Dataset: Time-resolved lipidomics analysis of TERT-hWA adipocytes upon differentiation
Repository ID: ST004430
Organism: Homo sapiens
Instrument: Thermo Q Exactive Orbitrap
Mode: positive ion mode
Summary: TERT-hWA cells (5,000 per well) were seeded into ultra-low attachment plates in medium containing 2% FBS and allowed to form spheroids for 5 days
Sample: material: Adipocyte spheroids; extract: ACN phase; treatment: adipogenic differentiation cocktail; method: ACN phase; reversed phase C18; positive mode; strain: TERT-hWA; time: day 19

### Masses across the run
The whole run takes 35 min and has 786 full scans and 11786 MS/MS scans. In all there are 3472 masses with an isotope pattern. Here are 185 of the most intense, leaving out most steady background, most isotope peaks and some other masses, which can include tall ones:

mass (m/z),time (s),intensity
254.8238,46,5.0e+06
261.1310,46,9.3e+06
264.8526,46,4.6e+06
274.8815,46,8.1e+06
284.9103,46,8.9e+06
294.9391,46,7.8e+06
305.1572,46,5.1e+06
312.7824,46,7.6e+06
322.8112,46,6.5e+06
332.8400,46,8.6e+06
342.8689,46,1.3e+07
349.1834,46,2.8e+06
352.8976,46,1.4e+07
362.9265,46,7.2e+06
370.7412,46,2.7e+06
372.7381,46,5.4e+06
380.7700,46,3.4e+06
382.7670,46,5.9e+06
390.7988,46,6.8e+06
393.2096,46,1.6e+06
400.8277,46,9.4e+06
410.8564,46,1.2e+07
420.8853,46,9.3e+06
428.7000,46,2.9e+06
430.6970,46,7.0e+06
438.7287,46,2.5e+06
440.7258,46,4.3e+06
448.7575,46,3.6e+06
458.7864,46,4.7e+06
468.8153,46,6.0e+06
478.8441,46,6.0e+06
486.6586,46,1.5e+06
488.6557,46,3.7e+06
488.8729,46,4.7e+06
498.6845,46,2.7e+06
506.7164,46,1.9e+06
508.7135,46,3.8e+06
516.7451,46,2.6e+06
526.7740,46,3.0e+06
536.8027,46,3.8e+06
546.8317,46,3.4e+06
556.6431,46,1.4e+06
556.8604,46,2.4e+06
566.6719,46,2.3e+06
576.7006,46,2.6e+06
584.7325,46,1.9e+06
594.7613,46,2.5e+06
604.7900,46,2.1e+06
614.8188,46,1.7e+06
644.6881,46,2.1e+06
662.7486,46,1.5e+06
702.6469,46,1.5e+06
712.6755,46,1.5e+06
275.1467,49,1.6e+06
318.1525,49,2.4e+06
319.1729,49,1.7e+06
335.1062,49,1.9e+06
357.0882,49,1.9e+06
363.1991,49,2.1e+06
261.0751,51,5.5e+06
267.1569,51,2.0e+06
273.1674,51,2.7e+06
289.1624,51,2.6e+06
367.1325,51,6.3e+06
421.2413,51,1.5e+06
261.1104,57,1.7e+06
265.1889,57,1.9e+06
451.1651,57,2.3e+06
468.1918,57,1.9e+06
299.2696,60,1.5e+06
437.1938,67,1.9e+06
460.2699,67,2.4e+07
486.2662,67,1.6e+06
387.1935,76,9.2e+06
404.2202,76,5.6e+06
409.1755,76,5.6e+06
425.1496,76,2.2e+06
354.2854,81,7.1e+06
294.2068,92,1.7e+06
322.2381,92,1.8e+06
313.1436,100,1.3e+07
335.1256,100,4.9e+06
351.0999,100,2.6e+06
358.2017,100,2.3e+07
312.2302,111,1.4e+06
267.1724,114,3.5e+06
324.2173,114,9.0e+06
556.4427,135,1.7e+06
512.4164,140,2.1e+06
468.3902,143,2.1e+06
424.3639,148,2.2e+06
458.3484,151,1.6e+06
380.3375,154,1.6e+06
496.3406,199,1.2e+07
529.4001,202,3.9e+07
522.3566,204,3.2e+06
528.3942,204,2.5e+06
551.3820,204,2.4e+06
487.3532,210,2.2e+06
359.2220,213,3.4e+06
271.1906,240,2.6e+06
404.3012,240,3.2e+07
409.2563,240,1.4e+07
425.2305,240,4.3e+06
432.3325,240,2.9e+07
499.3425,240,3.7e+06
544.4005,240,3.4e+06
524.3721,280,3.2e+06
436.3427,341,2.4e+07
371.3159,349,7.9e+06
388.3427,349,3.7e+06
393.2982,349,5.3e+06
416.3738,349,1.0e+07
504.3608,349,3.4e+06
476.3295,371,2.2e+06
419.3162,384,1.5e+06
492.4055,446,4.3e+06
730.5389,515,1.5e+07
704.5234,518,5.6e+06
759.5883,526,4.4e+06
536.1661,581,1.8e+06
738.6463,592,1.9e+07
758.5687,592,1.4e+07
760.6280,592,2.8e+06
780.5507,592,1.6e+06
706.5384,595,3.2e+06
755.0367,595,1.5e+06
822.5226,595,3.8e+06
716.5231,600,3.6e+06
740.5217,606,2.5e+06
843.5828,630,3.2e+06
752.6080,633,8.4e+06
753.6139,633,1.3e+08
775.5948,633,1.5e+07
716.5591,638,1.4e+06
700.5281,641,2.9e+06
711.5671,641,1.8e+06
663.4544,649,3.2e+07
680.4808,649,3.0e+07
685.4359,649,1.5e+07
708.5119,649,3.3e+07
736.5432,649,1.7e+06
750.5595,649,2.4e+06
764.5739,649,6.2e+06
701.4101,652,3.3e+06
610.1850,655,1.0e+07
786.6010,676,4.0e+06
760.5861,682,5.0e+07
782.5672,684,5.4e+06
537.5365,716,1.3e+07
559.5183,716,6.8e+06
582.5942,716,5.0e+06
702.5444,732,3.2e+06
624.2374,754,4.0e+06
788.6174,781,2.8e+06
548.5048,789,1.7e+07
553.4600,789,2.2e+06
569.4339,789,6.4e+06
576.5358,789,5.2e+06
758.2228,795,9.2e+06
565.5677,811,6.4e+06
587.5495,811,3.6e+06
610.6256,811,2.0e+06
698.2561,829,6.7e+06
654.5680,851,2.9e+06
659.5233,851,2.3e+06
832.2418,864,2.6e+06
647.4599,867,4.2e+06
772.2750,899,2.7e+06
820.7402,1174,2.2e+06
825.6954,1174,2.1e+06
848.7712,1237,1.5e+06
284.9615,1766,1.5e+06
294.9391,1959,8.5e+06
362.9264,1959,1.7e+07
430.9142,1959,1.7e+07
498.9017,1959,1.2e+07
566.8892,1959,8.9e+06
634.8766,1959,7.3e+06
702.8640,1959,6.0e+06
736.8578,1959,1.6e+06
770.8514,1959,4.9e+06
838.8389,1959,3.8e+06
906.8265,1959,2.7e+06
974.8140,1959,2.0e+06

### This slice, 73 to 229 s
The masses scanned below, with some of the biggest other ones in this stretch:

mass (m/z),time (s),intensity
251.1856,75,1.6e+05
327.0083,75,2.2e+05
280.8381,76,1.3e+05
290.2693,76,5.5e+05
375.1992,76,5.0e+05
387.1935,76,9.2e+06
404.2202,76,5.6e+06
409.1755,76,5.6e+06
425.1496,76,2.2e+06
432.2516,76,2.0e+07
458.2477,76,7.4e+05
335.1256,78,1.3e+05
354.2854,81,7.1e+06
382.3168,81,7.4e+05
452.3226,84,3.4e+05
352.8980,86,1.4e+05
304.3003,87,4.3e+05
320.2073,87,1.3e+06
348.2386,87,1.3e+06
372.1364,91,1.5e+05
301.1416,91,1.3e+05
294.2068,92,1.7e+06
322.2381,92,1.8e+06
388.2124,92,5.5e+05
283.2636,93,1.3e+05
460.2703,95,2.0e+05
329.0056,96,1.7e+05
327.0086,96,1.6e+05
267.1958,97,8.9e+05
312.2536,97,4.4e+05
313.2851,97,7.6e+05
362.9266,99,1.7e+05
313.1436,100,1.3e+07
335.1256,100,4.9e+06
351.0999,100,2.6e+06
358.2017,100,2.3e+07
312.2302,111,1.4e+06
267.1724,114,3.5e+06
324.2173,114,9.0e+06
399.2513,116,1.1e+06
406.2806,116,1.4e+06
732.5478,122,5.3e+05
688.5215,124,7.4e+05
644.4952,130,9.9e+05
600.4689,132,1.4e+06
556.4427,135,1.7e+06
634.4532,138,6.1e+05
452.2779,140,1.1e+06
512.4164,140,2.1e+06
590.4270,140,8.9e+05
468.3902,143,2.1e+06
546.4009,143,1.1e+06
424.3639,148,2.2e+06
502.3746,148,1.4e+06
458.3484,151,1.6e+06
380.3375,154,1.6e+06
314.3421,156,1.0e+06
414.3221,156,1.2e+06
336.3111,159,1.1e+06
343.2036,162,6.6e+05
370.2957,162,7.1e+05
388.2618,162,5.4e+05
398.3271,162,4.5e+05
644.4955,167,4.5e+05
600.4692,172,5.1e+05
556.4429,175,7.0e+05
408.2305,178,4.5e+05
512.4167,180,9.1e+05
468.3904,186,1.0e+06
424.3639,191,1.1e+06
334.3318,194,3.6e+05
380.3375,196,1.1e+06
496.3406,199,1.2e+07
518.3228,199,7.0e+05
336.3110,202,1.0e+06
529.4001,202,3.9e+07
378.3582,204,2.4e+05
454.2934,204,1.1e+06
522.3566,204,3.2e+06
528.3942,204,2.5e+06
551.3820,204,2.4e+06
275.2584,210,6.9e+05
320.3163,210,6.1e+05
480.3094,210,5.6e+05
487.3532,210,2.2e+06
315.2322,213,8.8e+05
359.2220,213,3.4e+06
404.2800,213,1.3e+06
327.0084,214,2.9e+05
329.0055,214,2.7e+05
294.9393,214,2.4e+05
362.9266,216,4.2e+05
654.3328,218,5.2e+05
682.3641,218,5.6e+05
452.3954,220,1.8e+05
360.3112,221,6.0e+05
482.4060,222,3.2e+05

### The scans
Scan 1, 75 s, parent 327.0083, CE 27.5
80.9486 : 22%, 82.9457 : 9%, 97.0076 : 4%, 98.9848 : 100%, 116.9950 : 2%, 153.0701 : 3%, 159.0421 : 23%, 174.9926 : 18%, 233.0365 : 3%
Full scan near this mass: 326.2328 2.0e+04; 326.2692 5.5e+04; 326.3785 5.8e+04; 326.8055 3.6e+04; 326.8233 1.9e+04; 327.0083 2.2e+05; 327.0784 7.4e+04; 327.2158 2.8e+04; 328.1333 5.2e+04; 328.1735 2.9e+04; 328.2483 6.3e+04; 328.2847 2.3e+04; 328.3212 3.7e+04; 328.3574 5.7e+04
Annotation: Tentative composition C9H19Cl3O4P+. The spectrum may be mixed.

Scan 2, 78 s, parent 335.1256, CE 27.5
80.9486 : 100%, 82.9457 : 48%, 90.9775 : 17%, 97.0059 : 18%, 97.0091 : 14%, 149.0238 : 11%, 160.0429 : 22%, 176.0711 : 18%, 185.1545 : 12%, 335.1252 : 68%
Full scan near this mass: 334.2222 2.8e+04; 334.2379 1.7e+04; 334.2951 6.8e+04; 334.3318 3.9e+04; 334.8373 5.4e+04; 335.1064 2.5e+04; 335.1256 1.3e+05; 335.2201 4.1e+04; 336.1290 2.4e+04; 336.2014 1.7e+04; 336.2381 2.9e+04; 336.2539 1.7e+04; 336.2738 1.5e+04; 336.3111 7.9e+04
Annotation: The ion is C19H20NaO4+. Another ion of the same compound would help confirm this. Much of the strong signal is not assigned to this ion. The spectrum may be mixed.

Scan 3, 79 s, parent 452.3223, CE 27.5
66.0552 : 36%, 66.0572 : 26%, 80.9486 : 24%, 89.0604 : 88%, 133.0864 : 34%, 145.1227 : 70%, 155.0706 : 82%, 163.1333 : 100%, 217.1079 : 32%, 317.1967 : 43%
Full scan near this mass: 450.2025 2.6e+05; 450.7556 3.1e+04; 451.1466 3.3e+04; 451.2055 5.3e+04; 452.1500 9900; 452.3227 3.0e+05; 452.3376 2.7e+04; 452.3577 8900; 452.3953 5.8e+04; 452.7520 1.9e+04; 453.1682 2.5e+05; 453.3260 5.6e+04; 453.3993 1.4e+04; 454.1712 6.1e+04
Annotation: [M+NH4]+ of C22H42O8; best candidate, uncertain: Bis[2-(2-butoxyethoxy)ethyl] hexandioate, CCCCOCCOCCOC(=O)CCCCC(=O)OCCOCCOCCCC.
Peaks: m/z 217.1079 C10H17O5+; m/z 163.1333 C8H19O3+; m/z 155.0706 C8H11O3+; m/z 145.1227 C8H17O2+; m/z 133.0864 C6H13O3+; m/z 89.0604 C4H9O2+
Structure candidates for C22H42O8 [M+NH4]+, most likely first: Bis[2-(2-butoxyethoxy)ethyl] hexandioate, CCCCOCCOCCOC(=O)CCCCC(=O)OCCOCCOCCCC 0.69; none of these 0.31

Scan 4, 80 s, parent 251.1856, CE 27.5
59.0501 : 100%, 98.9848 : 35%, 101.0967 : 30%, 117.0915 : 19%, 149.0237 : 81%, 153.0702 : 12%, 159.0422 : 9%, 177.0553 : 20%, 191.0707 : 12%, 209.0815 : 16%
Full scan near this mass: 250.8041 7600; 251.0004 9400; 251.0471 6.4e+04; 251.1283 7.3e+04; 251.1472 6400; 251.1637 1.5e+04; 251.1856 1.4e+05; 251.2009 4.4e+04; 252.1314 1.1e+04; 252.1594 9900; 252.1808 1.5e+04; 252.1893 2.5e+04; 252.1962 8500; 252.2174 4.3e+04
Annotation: Ion C12H27O5+, likely [M+H]+ of C12H26O5; structure open. The spectrum may be mixed.

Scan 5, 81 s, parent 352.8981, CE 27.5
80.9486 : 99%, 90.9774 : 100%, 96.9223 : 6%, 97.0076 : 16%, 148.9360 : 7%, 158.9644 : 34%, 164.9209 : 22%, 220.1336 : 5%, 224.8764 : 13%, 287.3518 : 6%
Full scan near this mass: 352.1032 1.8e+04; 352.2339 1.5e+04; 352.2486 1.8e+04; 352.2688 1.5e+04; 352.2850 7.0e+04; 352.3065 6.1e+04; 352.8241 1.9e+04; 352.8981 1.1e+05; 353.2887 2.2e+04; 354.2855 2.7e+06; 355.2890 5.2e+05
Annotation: Likely inorganic or metal-containing ion.

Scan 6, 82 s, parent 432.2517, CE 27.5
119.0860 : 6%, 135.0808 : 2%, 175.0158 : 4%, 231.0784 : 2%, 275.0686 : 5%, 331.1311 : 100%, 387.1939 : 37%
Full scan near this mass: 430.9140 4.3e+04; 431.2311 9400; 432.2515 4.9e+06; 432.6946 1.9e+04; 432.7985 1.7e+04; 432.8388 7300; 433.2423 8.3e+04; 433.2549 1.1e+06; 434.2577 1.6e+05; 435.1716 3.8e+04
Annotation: Precursor loses C2H7N to 387.1939. Ranked ion formulas (unconfirmed): C21H39NO6P+ 0.86. Top candidate: [M+H]+ of C21H38NO6P. Under C21H39NO6P+: assigned product ions: 387.1939 C19H32O6P+, 331.1311 C15H24O6P+, 275.0686 C11H16O6P+, 119.0860 C9H11+.

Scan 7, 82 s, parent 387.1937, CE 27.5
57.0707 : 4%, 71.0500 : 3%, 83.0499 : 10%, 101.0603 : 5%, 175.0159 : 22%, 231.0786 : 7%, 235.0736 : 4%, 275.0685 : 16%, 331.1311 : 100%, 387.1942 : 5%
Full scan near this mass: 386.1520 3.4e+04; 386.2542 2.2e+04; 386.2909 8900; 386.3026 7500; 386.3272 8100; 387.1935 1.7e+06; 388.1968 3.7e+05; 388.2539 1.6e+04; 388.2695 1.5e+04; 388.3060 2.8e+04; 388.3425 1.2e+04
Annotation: Tentative composition C21H27N2O5+.

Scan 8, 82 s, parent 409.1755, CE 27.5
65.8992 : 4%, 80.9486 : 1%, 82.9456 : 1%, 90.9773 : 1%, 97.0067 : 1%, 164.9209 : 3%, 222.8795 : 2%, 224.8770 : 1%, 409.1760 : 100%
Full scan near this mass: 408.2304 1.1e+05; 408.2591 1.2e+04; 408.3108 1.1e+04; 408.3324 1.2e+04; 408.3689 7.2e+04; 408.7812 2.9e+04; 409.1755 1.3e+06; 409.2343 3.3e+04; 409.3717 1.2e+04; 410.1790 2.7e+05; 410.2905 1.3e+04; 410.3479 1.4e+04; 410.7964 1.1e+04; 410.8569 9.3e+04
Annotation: Appears at about the same time as scan 7, and together they fit one molecule, C21H26N2O5, as [M+H]+ there and [M+Na]+ here. The ion is then C21H26N2NaO5+.

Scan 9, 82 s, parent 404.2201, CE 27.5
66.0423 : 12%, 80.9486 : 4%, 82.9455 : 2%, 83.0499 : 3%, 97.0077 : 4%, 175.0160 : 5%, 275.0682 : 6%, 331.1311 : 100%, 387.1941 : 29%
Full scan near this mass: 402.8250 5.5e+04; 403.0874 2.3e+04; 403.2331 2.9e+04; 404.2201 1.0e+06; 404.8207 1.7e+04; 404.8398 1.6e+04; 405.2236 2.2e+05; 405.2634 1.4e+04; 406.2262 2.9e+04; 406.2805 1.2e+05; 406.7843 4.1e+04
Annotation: Elutes with scan 7, and the two masses fit one molecule, C21H26N2O5, as [M+H]+ there and [M+NH4]+ here. Without that clue: Likely metal adduct ion.

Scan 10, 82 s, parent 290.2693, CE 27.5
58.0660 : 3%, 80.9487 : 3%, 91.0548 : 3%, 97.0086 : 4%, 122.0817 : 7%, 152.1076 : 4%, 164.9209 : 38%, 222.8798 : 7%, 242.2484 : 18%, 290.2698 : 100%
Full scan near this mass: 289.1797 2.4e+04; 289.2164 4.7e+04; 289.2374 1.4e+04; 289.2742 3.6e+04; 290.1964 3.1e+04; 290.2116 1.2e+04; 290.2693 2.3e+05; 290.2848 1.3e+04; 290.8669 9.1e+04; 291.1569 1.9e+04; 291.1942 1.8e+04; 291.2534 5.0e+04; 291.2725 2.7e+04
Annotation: Ion C16H36NO3+, likely [M]+ of C16H36NO3; structure open.

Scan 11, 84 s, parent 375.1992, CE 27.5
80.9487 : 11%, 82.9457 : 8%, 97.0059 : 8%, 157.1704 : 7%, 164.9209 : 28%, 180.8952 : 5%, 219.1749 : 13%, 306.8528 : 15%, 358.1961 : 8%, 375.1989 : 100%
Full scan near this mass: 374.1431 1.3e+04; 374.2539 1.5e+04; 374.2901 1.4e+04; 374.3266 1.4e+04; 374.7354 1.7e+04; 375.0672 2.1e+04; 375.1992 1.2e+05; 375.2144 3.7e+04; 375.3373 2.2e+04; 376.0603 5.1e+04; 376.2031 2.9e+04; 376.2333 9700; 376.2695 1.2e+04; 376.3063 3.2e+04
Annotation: Small ions: 157.1704 C9H21N2+.

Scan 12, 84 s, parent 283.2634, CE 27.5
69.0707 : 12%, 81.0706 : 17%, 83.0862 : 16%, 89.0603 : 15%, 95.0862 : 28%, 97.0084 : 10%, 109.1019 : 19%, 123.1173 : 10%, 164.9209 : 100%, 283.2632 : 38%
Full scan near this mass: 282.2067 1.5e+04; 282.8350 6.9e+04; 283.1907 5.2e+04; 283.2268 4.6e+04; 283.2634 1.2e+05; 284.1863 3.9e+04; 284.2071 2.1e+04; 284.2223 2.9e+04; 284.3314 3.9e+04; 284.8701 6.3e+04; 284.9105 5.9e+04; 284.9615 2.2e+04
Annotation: Ion C18H35O2+, likely [M+H]+ of C18H34O2; structure open. The spectrum may be mixed.
Peaks: m/z 283.2632 C18H35O2+ precursor; m/z 123.1173 C9H15+; m/z 109.1019 C8H13+; m/z 95.0862 C7H11+; m/z 83.0862 C6H11+; m/z 81.0706 C6H9+; m/z 69.0707 C5H9+

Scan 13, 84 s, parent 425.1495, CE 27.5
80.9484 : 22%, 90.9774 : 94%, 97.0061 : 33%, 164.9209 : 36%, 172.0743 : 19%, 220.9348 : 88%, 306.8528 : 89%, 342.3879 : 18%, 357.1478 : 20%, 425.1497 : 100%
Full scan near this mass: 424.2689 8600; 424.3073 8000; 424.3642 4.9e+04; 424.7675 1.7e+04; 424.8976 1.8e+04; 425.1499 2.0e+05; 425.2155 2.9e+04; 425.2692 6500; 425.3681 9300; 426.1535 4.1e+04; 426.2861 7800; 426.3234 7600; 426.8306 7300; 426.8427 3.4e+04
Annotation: Elutes with scan 7, and the two masses fit one molecule, C21H26N2O5, as [M+H]+ there and [M+K]+ here. That would make the ion C21H26KN2O5+.

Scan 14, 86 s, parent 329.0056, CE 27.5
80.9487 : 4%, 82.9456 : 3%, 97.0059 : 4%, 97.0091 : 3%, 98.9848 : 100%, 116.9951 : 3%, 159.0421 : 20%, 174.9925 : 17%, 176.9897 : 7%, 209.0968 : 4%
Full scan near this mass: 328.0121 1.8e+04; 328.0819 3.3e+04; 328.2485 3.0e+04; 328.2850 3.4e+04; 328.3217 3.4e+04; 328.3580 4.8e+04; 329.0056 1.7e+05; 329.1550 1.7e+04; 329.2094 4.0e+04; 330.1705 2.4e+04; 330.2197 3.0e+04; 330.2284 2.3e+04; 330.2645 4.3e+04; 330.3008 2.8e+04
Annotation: Tentative composition C9H19Cl3O4P+. The selected precursor is its M+2 isotope peak.

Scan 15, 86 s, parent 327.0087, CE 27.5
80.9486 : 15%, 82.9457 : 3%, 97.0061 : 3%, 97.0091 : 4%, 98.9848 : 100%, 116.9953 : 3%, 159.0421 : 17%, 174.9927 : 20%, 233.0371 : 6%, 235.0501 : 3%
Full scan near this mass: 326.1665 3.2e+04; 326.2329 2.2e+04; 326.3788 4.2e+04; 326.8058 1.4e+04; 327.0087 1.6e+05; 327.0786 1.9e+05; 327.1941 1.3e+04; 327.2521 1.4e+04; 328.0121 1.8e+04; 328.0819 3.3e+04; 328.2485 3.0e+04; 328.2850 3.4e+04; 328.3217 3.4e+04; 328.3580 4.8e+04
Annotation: Tentative composition C9H19Cl3O4P+. The spectrum may be mixed.

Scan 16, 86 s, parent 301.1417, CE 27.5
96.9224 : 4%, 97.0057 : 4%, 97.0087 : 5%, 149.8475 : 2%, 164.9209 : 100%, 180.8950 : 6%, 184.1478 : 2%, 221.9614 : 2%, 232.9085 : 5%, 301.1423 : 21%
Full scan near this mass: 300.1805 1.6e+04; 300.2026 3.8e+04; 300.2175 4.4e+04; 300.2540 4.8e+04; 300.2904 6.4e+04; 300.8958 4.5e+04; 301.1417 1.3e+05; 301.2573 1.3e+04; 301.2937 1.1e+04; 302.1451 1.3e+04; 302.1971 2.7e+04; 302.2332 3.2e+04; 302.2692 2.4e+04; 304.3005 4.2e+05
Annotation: The ion is C16H22NaO4+. Another ion of the same compound would help confirm this. Much of the strong signal is not assigned to this ion.

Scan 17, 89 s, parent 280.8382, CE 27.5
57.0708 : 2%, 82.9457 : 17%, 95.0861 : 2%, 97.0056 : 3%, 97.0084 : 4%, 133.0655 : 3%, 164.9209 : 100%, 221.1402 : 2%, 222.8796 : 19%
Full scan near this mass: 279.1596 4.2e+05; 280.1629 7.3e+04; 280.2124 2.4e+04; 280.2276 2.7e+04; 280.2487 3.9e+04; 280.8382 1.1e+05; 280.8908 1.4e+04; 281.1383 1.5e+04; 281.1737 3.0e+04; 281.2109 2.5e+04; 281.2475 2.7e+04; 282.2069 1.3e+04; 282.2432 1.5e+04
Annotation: Likely inorganic or metal-containing ion. The spectrum may be mixed.

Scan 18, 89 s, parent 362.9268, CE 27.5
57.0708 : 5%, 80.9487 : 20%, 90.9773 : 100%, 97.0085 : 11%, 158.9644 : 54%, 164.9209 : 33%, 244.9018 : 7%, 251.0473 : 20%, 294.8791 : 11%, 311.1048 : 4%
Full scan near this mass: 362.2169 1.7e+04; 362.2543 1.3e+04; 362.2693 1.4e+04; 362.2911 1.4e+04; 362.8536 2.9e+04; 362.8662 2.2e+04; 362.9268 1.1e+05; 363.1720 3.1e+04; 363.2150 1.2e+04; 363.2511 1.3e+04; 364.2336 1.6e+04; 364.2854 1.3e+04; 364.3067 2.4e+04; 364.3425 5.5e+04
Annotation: Likely salt cluster ion. The spectrum may be mixed.

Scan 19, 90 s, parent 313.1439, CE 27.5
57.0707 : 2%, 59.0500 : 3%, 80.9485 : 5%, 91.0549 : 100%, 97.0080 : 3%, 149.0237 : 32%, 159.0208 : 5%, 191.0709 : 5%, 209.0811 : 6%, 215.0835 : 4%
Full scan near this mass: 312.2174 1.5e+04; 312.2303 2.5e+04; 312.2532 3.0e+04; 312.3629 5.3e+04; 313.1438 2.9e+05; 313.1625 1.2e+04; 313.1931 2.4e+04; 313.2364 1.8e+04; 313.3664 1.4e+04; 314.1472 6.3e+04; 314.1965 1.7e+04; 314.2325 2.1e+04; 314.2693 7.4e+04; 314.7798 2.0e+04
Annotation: [M+H]+ of C19H20O4; probably Benzyl butyl phthalate, CCCCOC(=O)c1ccccc1C(=O)OCc1ccccc1 or a near isomer.
Peaks: m/z 209.0811 C11H13O4+; m/z 191.0709 C11H11O3+; m/z 149.0237 C8H5O3+; m/z 91.0549 C7H7+

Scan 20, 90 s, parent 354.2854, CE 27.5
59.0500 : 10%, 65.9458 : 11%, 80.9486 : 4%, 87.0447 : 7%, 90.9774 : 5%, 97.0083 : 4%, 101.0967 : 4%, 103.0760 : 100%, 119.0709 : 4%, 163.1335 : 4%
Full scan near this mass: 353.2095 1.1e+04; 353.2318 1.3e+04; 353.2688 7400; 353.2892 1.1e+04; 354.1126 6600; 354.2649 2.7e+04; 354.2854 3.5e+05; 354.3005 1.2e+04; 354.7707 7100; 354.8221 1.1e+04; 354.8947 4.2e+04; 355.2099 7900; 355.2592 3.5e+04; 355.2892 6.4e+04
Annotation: [M+NH4]+ of C17H36O6; best candidate, uncertain: CCCCOCCOCCOCOCCOCCOCCCC.
Peaks: m/z 119.0709 C5H11O3+; m/z 103.0760 C5H11O2+; m/z 101.0967 C6H13O+; m/z 87.0447 C4H7O2+; m/z 59.0500 C3H7O+
Structure candidates for C17H36O6 [M+NH4]+, most likely first: CCCCOCCOCCOCOCCOCCOCCCC 0.59; none of these 0.41

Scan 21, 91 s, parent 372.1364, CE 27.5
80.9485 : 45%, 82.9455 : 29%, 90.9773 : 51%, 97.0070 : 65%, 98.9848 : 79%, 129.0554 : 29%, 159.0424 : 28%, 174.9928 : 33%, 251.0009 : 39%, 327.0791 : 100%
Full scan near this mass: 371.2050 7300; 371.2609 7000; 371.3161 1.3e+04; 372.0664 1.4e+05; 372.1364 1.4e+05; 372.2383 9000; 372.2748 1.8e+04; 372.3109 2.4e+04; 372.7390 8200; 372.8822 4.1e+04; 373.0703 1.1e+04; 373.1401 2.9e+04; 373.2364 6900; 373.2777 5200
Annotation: Precursor loses C2H7N to 327.0791. Small ions: 129.0554 C6H9O3+. The spectrum may be mixed.

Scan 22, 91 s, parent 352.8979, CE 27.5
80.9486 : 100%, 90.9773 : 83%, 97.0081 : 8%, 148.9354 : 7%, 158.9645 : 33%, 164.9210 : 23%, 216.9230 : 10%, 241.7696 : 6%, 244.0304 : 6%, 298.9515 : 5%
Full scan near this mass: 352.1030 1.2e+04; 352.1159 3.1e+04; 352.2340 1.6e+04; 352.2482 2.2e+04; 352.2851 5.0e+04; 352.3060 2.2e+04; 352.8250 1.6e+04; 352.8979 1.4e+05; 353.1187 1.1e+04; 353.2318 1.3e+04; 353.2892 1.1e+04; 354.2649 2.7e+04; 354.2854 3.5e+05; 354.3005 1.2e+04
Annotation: Likely inorganic or metal-containing ion.

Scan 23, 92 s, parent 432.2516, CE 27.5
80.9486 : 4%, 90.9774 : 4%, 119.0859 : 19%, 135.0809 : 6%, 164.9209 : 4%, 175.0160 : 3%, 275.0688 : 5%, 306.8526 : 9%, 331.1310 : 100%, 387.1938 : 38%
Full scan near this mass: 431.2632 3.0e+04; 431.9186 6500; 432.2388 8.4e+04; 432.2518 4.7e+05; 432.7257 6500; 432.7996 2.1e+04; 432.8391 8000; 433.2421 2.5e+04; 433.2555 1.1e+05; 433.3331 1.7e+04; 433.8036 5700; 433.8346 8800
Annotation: Precursor loses C2H7N to 387.1938. Ranked ion formulas (unconfirmed): C21H39NO6P+ 0.72. Under C21H39NO6P+: fragments: 387.1938 C19H32O6P+, 331.1310 C15H24O6P+, 275.0688 C11H16O6P+, 135.0809 C9H11O+, 119.0859 C9H11+.

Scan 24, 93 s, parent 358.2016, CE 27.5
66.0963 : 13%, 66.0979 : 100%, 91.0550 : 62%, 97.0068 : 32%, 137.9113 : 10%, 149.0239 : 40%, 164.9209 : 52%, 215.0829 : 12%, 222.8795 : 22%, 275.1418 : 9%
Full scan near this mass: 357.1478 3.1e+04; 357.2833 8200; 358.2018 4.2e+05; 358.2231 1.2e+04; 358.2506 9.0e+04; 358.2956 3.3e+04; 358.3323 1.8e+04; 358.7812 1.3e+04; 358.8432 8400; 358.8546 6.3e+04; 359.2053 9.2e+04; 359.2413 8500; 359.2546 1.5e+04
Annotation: Tentative composition C21H28NO4+. This scan alone may not settle the call. Much of the strong signal is not assigned to this ion.

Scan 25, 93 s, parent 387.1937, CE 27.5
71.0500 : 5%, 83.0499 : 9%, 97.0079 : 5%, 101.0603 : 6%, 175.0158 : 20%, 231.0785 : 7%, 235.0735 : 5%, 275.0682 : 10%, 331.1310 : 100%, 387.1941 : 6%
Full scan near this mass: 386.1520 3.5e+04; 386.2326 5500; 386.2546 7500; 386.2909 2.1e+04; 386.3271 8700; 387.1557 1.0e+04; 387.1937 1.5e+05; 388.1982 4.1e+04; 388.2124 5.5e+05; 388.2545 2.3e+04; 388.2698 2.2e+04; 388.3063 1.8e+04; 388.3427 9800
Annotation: Precursor loses C4H8 to 331.1310. Ranked ion formulas (unconfirmed): C19H32O6P+ 0.67. Top candidate: [M+H]+ of C19H31O6P. Under C19H32O6P+: fragments: 331.1310 C15H24O6P+, 275.0682 C11H16O6P+, 235.0735 C9H16O5P+, 231.0785 C10H16O4P+, 175.0158 C6H8O4P+, 101.0603 C5H9O2+, 83.0499 C5H7O+, 71.0500 C4H7O+.

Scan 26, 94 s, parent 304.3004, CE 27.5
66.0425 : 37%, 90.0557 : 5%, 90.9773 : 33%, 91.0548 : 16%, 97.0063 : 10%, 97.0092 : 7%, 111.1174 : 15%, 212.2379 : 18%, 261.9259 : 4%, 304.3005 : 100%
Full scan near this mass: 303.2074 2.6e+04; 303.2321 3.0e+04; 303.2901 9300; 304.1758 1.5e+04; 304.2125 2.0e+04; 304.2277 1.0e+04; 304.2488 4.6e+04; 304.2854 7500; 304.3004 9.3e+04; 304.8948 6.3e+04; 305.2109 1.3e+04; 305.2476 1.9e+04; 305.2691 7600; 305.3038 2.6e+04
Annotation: The ion is C21H38N+. This scan alone may not settle the call. The spectrum may be mixed.

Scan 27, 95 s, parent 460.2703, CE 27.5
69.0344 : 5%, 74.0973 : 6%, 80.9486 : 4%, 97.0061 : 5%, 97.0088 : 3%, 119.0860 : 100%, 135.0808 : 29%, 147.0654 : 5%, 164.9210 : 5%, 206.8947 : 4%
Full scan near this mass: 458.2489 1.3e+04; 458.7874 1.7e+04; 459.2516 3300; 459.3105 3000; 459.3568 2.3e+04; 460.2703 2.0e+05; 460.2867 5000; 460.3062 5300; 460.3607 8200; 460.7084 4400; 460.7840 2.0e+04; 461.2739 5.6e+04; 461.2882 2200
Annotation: Small ions: 147.0654 C6H11O4+, 135.0808 C9H11O+, 119.0860 C9H11+. Ranked ion formulas (unconfirmed): C26H38NO6+ 0.33. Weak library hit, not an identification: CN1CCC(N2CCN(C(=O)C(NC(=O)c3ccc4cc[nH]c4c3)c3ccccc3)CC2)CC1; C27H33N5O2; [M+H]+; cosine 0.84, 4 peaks.

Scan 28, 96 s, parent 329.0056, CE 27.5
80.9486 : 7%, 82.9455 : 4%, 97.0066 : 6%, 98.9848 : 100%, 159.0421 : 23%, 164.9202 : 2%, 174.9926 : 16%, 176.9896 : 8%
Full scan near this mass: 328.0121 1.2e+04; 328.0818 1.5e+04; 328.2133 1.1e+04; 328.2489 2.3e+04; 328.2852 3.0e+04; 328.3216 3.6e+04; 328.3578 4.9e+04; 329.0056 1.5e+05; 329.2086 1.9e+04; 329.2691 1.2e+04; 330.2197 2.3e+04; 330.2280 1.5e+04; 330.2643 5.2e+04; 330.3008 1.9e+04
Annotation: Tentative composition C9H19Cl3O4P+. The selected precursor is its M+2 isotope peak.

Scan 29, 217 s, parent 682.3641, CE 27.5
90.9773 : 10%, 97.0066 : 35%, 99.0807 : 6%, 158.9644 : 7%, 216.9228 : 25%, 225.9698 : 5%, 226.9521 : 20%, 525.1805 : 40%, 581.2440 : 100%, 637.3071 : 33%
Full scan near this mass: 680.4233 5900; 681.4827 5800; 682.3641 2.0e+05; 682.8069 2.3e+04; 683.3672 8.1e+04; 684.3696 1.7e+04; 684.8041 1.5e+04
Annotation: Precursor loses C2H7N to 637.3071. Small ions: 99.0807 C6H11O+.

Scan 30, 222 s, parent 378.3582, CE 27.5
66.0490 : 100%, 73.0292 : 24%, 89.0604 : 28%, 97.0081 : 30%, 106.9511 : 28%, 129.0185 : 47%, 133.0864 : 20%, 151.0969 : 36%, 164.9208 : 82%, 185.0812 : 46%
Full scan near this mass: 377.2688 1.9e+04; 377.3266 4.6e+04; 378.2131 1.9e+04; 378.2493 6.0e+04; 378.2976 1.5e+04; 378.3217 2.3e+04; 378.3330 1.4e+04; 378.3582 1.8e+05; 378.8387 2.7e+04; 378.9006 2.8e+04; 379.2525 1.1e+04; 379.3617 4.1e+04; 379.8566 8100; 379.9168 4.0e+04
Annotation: Tentative composition C21H48NO4+. This spectrum alone may not be enough to confirm it. The spectrum may be mixed.

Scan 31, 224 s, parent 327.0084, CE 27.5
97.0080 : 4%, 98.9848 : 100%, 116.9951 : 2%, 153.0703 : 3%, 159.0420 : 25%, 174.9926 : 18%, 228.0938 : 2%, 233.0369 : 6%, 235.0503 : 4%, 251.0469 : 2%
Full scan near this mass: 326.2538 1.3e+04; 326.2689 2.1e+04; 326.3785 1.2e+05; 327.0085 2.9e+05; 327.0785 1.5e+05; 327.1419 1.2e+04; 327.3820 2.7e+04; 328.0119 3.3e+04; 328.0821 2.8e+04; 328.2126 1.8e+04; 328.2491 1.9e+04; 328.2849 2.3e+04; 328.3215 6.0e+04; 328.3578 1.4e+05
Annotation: Tentative composition C9H19Cl3O4P+.

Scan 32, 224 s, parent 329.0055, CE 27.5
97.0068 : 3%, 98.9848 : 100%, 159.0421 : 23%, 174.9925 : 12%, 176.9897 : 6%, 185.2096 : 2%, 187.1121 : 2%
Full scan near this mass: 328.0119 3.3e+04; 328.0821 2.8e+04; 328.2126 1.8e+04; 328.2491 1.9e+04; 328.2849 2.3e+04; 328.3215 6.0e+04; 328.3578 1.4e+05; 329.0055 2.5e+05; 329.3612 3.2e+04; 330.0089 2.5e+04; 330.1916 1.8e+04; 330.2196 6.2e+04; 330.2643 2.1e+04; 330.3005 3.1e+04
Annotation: Tentative composition C9H19Cl3O4P+. The selected precursor is its M+2 isotope peak.

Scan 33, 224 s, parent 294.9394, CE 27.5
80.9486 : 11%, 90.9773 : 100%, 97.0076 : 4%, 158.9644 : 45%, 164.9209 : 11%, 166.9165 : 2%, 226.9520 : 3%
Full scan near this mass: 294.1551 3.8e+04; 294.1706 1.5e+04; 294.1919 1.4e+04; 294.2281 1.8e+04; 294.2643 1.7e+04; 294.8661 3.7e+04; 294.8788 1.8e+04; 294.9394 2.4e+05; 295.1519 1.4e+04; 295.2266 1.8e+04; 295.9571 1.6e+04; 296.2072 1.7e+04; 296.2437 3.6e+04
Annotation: Likely salt cluster ion.

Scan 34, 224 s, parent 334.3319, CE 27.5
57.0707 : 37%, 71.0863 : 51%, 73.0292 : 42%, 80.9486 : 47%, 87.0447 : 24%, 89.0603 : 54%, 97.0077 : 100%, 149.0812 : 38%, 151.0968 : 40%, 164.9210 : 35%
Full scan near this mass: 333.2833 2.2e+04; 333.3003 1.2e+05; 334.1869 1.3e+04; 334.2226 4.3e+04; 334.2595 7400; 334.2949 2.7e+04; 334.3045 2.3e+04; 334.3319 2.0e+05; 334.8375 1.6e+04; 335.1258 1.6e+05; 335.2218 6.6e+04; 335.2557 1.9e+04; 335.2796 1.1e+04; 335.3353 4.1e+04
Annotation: Tentative composition C19H44NO3+. This scan alone may not settle the call. Much of the strong signal is not assigned to this ion.

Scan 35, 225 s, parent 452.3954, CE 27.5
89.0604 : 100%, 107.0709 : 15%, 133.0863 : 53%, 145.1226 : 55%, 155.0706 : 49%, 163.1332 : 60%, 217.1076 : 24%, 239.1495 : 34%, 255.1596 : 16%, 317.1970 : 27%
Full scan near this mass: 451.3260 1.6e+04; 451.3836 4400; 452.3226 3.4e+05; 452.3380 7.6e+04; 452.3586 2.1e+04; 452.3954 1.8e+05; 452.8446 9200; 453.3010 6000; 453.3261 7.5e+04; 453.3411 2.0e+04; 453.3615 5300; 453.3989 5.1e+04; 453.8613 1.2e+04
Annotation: Ion C24H54NO6+, likely [M+NH4]+ of C24H50O6; structure open. The spectrum may be mixed.
Peaks: m/z 239.1495 C10H23O6+; m/z 163.1332 C8H19O3+; m/z 155.0706 C8H11O3+; m/z 145.1226 C8H17O2+; m/z 107.0709 C4H11O3+
Structure candidates for C24H50O6 [M+NH4]+, most likely first: CCCCCCCCCCCCCCOCCOCCOCCOCCOCCO 0.19; CCCCCCCCCCOCCOCCOCCOCCOCCOCCCC 0.09; none of these 0.72

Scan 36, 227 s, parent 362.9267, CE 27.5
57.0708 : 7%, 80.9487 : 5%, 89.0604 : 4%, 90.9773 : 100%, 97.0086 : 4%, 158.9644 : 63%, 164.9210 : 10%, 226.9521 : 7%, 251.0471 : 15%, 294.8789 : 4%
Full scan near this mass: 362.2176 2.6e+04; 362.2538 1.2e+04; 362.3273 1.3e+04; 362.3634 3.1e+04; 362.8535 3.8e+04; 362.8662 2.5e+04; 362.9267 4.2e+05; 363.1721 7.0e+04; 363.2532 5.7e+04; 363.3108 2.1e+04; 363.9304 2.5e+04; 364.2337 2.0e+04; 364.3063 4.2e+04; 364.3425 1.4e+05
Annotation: Likely salt cluster ion.

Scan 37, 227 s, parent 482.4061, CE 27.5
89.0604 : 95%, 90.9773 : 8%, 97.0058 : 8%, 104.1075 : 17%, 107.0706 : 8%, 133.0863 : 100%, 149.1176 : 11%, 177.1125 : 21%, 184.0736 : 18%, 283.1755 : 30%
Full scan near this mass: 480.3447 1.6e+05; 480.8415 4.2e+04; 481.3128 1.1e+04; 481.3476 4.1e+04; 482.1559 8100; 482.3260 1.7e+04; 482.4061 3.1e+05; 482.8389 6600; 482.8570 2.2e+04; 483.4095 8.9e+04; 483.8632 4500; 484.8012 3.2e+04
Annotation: Ion C25H56NO7+, likely [M+NH4]+ of C25H52O7; structure open.
Peaks: m/z 283.1755 C12H27O7+; m/z 149.1176 C7H17O3+; m/z 107.0706 C4H11O3+
Structure candidates for C25H52O7 [M+NH4]+, most likely first: CCCCCCCCCCCCCOCCOCCOCCOCCOCCOCCO 0.27; CCCCCCCCCCCC(C)OCCOCCOCCOCCOCCOCCO (in silico) 0.08; none of these 0.65

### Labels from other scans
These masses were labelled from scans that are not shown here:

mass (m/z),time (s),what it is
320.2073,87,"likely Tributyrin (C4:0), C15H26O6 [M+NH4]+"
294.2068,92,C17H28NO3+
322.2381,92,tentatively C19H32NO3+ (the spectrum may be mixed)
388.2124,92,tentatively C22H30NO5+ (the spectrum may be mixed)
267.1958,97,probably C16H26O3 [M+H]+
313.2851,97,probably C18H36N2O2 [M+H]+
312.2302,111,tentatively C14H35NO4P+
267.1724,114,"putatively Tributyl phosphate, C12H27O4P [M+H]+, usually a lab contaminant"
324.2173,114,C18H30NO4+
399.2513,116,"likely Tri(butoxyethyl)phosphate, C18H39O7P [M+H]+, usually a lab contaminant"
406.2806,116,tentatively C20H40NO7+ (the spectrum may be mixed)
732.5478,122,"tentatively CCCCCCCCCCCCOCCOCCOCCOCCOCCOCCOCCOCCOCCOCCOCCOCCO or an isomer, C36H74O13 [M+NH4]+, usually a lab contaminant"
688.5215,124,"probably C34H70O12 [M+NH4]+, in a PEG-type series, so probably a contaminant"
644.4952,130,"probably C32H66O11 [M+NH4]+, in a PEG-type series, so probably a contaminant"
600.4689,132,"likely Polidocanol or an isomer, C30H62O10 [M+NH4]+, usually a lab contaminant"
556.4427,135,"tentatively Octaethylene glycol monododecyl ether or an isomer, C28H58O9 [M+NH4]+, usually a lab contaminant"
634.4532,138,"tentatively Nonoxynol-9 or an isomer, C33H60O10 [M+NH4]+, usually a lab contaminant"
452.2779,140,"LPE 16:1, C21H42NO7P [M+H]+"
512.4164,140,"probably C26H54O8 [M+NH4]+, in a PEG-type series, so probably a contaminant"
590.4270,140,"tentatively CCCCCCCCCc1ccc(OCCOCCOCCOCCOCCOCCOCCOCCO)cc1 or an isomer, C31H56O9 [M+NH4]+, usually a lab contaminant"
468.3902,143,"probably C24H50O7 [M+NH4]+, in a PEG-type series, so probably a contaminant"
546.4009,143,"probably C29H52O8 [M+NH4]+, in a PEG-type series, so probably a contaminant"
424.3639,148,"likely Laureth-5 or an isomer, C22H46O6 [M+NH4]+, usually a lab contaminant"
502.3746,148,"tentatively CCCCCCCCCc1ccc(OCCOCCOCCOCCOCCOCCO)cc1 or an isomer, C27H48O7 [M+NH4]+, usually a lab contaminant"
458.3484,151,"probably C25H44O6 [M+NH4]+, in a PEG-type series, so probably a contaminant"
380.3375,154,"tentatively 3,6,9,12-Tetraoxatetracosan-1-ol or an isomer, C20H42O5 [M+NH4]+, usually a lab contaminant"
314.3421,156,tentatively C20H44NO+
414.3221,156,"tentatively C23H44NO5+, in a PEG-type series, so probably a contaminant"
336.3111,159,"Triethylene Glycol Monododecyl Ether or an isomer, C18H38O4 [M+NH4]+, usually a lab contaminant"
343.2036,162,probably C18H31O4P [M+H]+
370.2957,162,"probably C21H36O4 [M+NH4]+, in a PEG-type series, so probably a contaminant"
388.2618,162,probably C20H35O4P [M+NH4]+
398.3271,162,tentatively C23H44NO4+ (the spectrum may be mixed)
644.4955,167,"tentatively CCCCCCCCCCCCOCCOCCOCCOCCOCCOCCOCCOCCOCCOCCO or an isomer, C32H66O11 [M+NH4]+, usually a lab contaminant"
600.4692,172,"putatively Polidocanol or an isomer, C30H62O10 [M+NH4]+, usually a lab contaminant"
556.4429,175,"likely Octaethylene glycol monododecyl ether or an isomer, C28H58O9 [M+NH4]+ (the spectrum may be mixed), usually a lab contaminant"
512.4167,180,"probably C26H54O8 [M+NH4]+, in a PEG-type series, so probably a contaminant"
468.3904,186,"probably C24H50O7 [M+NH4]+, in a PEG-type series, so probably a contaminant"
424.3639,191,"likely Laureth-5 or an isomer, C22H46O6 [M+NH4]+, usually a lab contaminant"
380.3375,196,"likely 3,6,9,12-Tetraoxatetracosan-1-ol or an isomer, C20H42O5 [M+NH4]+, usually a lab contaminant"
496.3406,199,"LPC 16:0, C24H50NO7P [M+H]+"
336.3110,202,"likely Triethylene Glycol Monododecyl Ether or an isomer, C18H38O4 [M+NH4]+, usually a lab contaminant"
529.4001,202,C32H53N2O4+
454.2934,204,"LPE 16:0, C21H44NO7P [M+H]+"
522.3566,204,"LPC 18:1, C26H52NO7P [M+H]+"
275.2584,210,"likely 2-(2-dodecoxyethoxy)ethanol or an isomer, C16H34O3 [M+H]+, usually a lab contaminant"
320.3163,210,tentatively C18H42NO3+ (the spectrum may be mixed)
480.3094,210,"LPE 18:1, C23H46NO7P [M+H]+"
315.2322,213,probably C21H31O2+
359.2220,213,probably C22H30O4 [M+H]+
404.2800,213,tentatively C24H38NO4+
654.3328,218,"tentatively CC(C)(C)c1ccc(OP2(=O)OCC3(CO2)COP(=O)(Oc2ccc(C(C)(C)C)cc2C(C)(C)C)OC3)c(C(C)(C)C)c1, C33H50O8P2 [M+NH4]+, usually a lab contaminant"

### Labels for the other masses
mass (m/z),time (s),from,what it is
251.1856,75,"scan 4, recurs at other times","probably C12H26O5 [M+H]+ (the spectrum may be mixed) (perhaps background, or a peak's tail)"
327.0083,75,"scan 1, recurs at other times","tentatively C9H19Cl3O4P+ (the spectrum may be mixed) (perhaps background, or a peak's tail)"
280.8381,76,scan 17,probably an inorganic or metal-containing ion
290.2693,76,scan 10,probably C16H36NO3 [M]+
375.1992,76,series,"probably a PEG-type polymer or detergent, in a series with steps of C2H4O"
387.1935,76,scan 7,"tentatively C21H27N2O5+, which with 409.1755, 404.2202 and 425.1496 fits [M+H]+ of C21H26N2O5"
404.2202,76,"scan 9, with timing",probably [M+NH4]+ of the molecule that gives 387.1935 (tentatively C21H26N2O5)
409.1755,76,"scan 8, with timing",probably [M+Na]+ of the molecule that gives 387.1935 (tentatively C21H26N2O5)
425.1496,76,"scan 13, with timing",probably [M+K]+ of the molecule that gives 387.1935 (tentatively C21H26N2O5)
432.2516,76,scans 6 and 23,unknown
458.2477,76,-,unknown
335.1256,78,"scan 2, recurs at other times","probably C19H20NaO4+ (the spectrum may be mixed) (perhaps background, or a peak's tail)"
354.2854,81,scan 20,"tentatively CCCCOCCOCCOCOCCOCCOCCCC, C17H36O6 [M+NH4]+, usually a lab contaminant"
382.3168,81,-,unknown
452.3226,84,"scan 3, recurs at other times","tentatively Bis[2-(2-butoxyethoxy)ethyl] hexandioate, C22H42O8 [M+NH4]+, usually a lab contaminant (perhaps background, or a peak's tail)"
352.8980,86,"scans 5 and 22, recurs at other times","probably an inorganic or metal-containing ion (perhaps background, or a peak's tail)"
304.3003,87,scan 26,probably C21H38N+ (the spectrum may be mixed)
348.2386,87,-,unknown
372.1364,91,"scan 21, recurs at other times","unknown (perhaps background, or a peak's tail)"
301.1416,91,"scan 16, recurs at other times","probably C16H22NaO4+ (the spectrum may be mixed) (perhaps background, or a peak's tail)"
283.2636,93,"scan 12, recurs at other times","probably C18H34O2 [M+H]+ (the spectrum may be mixed) (perhaps background, or a peak's tail)"
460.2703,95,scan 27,unknown
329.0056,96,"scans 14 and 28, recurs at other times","perhaps an isotope peak of C9H19Cl3O4P+ (perhaps background, or a peak's tail)"
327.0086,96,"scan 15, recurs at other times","tentatively C9H19Cl3O4P+ (the spectrum may be mixed) (perhaps background, or a peak's tail)"
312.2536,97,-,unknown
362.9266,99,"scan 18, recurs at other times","probably a salt cluster ion (perhaps background, or a peak's tail)"
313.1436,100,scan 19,"likely Benzyl butyl phthalate or an isomer, C19H20O4 [M+H]+, usually a lab contaminant"
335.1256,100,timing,"probably [M+Na]+ of the molecule that gives 313.1436 (likely Benzyl butyl phthalate or an isomer), usually a lab contaminant"
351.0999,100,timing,"probably [M+K]+ of the molecule that gives 313.1436 (likely Benzyl butyl phthalate or an isomer), usually a lab contaminant"
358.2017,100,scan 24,tentatively C21H28NO4+ (the spectrum may be mixed)
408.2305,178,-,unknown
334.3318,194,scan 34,tentatively C19H44NO3+ (the spectrum may be mixed)
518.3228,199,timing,probably [M+Na]+ of the molecule that gives 496.3406 (LPC 16:0)
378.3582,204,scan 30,tentatively C21H48NO4+ (the spectrum may be mixed)
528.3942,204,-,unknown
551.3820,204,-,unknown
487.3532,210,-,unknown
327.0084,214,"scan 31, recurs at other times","tentatively C9H19Cl3O4P+ (perhaps background, or a peak's tail)"
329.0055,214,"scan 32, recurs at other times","perhaps an isotope peak of C9H19Cl3O4P+ (perhaps background, or a peak's tail)"
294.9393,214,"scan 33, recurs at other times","probably a salt cluster ion (perhaps background, or a peak's tail)"
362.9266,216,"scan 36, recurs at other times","probably a salt cluster ion (perhaps background, or a peak's tail)"
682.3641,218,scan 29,unknown
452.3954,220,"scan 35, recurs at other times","probably C24H50O6 [M+NH4]+ (the spectrum may be mixed) (perhaps background, or a peak's tail)"
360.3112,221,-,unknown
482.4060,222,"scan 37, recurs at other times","probably C25H52O7 [M+NH4]+ (perhaps background, or a peak's tail)"

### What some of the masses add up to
- At 76 s, 4 masses probably come from one molecule, C21H26N2O5: 387.1935 [M+H]+, 409.1755 [M+Na]+, 404.2202 [M+NH4]+ and 425.1496 [M+K]+.
- At 100 s, 3 masses probably come from one molecule, likely Benzyl butyl phthalate or an isomer (C19H20O4), usually a lab contaminant: 313.1436 [M+H]+, 335.1256 [M+Na]+ and 351.0999 [M+K]+.
- At 199 s, 2 masses probably come from one molecule, LPC 16:0 (C24H50NO7P): 496.3406 [M+H]+ and 518.3228 [M+Na]+.